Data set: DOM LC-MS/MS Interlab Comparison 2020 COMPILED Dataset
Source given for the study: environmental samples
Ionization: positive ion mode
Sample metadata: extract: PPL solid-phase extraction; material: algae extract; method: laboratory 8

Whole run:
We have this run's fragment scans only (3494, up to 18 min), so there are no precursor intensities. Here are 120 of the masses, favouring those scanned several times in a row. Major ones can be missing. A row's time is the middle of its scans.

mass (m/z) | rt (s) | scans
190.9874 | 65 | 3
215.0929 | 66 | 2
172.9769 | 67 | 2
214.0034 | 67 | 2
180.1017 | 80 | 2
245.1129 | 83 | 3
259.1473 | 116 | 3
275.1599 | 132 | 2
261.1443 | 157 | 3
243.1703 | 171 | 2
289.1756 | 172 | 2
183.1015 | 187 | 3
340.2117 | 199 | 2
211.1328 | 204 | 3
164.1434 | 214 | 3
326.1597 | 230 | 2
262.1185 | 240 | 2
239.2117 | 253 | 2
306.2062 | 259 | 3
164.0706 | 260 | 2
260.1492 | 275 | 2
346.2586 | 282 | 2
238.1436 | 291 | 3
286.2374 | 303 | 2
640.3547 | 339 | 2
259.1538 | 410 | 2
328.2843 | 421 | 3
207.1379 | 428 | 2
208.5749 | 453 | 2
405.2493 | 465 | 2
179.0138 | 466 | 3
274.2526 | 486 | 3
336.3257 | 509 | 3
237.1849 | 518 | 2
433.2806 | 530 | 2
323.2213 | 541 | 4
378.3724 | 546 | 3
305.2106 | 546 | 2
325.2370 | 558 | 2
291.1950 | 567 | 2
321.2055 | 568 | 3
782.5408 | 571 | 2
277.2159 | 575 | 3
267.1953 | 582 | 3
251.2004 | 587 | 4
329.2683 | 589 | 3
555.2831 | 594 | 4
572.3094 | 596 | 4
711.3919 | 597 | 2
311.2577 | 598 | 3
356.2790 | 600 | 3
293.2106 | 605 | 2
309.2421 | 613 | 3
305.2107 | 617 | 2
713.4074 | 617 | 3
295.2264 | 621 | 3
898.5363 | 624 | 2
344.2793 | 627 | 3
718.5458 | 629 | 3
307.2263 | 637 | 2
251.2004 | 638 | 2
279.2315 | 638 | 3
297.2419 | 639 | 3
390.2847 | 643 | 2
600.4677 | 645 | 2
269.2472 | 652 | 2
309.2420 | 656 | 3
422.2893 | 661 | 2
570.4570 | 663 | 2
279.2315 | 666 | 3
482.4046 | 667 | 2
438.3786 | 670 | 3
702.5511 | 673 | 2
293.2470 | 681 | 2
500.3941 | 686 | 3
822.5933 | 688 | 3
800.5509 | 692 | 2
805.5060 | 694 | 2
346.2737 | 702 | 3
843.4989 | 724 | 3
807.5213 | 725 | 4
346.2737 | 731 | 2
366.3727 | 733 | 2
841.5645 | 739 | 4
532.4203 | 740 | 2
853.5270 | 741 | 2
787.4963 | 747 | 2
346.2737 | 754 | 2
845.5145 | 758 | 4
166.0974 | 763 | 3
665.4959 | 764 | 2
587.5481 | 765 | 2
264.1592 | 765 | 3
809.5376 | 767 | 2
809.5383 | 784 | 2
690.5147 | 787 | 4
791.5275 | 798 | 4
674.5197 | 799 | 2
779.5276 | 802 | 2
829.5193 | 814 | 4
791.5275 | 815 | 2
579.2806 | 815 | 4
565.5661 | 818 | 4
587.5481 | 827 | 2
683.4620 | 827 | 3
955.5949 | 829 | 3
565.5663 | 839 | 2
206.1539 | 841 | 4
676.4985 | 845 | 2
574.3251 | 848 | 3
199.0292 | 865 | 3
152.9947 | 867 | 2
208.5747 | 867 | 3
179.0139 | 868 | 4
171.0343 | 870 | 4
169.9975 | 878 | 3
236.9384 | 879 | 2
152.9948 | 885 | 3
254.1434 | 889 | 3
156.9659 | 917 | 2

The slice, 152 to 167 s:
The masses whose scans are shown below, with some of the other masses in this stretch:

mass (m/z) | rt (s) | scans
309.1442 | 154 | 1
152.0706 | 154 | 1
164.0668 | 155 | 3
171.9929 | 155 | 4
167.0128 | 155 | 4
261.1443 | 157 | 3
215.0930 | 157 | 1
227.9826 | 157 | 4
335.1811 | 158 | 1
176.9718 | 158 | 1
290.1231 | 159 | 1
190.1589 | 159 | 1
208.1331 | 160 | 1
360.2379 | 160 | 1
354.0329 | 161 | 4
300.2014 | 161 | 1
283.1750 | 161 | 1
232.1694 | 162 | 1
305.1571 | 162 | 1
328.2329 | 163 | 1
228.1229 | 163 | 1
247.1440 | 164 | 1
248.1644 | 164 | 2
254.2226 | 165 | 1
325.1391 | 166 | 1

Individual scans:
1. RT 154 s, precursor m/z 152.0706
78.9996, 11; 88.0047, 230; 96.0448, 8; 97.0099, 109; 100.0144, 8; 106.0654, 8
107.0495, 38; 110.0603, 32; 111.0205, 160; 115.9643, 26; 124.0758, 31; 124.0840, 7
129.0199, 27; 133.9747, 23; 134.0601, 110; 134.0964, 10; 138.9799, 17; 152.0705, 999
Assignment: The ion is C8H10NO2+.

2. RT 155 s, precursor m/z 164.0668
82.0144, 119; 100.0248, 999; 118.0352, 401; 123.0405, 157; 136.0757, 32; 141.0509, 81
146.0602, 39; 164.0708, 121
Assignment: Probably not a sample metabolite as such: magnesium adduct ion, MgC6H10N3O+.

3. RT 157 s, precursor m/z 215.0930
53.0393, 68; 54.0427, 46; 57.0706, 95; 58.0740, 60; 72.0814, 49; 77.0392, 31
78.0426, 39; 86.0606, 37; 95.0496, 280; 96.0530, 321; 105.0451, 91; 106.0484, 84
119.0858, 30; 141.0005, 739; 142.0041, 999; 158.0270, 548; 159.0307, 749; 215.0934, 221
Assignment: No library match. Formula: undetermined. Neutral losses: C4H8 to 159.0307. Low-mass fragments fit 105.0451 C6H5N2+, 95.0496 C6H7O+.

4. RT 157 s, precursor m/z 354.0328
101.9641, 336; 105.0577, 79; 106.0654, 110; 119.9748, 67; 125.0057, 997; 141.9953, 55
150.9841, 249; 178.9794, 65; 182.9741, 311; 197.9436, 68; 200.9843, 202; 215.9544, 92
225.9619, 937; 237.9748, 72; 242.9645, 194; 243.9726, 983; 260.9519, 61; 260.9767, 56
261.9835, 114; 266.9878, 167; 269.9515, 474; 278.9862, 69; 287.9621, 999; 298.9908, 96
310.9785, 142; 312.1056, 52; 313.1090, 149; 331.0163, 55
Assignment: Likely inorganic or metal-containing ion.

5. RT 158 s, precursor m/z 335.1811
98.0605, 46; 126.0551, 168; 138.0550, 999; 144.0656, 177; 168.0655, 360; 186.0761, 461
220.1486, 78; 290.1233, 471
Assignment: Ion formula probably C14H27N2O7+. Class: Organooxygen compounds.
Annotated peaks: 98.0605: C5H8NO+; 126.0551: C6H8NO2+; 138.0550: C7H8NO2+; 144.0656: C6H10NO3+; 168.0655: C8H10NO3+; 186.0761: C8H12NO4+; 290.1233: C12H20NO7+

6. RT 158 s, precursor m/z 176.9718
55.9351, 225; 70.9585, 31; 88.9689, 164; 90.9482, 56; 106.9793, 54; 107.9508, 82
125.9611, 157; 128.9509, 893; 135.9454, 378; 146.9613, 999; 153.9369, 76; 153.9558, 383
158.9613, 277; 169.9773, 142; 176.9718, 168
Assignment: Likely inorganic or metal-containing ion.

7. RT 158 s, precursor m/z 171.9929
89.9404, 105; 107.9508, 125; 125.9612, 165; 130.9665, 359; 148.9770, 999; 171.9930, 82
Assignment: Likely inorganic or metal-containing ion.

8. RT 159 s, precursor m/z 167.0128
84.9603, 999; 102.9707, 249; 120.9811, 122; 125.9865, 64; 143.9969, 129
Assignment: Likely inorganic or metal-containing ion.

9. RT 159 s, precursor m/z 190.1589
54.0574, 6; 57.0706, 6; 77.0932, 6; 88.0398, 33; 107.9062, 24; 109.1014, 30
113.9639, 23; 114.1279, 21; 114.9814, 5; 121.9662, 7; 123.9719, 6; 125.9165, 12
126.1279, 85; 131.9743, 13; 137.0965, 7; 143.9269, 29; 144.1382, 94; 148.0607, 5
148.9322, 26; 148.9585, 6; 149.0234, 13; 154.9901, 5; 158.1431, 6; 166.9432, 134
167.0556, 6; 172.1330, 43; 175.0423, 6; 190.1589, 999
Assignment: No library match. Formula: undetermined. Low-mass fragments fit 109.1014 C8H13+.

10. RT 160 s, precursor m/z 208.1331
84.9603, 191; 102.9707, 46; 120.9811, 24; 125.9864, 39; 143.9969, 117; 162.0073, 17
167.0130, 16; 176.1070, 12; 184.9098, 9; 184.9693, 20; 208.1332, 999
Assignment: Ion formula probably C12H18NO2+.

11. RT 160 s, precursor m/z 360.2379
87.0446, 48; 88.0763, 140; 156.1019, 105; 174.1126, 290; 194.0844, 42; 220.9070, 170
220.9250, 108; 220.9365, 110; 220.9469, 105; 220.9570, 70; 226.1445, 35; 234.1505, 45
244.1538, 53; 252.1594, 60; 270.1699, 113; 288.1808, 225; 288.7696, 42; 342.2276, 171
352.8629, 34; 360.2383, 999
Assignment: Ion formula probably C18H34NO6+.
Annotated peaks: 87.0446: C4H7O2+; 88.0763: C4H10NO+; 156.1019: C8H14NO2+; 174.1126: C8H16NO3+; 226.1445: C12H20NO3+; 244.1538: C12H22NO4+; 270.1699: C14H24NO4+; 288.1808: C14H26NO5+; 342.2276: C18H32NO5+; 360.2383: C18H34NO6+ (precursor)

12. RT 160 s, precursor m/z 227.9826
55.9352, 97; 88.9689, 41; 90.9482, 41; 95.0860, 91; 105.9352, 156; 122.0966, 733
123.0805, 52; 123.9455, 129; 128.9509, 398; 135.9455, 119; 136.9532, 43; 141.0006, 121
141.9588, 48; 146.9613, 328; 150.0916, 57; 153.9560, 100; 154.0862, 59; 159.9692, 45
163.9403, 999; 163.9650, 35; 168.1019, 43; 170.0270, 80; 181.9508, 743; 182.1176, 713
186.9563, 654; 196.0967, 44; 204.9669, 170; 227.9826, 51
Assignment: Probably not a sample metabolite as such: iron adduct ion, FeC6H8N2O4+.

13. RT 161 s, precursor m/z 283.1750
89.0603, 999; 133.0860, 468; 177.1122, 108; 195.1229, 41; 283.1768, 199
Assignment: Putatively Hexaethylene glycol (C12H26O7, [M+H]+): OCCOCCOCCOCCOCCOCCO. Class: Organic oxygen compounds > Organooxygen compounds.
Annotated peaks: 89.0603: C4H9O2+ (piece *CCOCCO); 133.0860: C6H13O3+ (piece *CCOCCOCCO); 177.1122: C8H17O4+ (piece *CCOCCOCCOCCO); 195.1229: C8H19O5+ (piece *OCCOCCOCCOCCO); 283.1768: C12H27O7+ (precursor)

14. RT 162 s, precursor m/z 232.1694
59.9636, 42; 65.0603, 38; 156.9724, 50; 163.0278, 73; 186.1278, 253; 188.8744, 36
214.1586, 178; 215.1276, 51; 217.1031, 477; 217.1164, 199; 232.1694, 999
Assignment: The ion is C15H22NO+. A better scan would help confirm this.

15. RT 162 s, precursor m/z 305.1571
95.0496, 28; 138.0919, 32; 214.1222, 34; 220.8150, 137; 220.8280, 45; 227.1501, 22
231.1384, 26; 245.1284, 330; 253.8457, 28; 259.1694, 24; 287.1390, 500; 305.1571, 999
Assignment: Appears at about the same time as scan 13, and together they fit one molecule, C12H26O7, as [M+H]+ there and [M+Na]+ here. That would make the ion C12H26NaO7+.

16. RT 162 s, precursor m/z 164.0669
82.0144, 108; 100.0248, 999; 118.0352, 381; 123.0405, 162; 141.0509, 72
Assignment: Probably not a sample metabolite as such: magnesium adduct ion, MgC6H10N3O+.

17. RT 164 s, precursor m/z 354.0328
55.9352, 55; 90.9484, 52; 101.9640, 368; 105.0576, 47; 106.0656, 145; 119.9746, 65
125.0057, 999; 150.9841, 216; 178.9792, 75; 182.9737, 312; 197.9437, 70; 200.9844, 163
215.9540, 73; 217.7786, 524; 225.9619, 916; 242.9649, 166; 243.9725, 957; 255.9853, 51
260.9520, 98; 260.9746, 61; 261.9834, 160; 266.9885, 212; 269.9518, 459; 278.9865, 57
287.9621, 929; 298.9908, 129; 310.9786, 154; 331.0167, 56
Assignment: Likely inorganic or metal-containing ion.

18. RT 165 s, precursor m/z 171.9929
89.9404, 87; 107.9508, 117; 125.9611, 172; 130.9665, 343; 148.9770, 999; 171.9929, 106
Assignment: Likely inorganic or metal-containing ion.

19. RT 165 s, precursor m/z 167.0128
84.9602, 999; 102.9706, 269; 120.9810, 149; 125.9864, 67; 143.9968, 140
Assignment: Likely inorganic or metal-containing ion.

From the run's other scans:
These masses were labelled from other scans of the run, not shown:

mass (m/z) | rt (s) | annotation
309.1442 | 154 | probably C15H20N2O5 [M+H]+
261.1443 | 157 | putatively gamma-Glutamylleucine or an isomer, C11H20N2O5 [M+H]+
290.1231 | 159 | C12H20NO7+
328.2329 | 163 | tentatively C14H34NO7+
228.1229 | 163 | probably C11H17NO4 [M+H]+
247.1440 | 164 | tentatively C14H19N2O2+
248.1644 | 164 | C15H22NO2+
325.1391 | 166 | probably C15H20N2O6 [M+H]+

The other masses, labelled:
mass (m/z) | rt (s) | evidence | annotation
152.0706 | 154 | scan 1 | probably C8H10NO2+
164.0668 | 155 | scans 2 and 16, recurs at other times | probably a magnesium adduct ion (perhaps background, or a peak's tail)
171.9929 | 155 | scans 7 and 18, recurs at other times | probably an inorganic or metal-containing ion (perhaps background, or a peak's tail)
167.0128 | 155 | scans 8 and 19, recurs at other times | probably an inorganic or metal-containing ion (perhaps background, or a peak's tail)
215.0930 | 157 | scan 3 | not assigned
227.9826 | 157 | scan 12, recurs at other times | probably an iron adduct ion (perhaps background, or a peak's tail)
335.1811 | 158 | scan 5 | tentatively C14H27N2O7+
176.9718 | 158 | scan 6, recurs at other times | probably an inorganic or metal-containing ion (perhaps background, or a peak's tail)
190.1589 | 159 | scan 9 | not assigned
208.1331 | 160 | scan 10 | tentatively C12H18NO2+
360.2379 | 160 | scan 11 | tentatively C18H34NO6+
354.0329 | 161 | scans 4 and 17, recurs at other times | probably an inorganic or metal-containing ion (perhaps background, or a peak's tail)
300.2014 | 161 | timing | probably [M+NH4]+ of the molecule that gives 283.1750 (putatively Hexaethylene glycol), usually a lab contaminant
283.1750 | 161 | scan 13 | putatively Hexaethylene glycol, C12H26O7 [M+H]+, usually a lab contaminant
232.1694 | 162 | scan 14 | probably C15H22NO+
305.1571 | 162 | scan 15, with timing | probably [M+Na]+ of the molecule that gives 283.1750 (putatively Hexaethylene glycol), usually a lab contaminant
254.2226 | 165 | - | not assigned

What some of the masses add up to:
- At 161 s, 3 masses probably come from one molecule, putatively Hexaethylene glycol (C12H26O7), usually a lab contaminant: 283.1750 [M+H]+, 305.1571 [M+Na]+ and 300.2014 [M+NH4]+.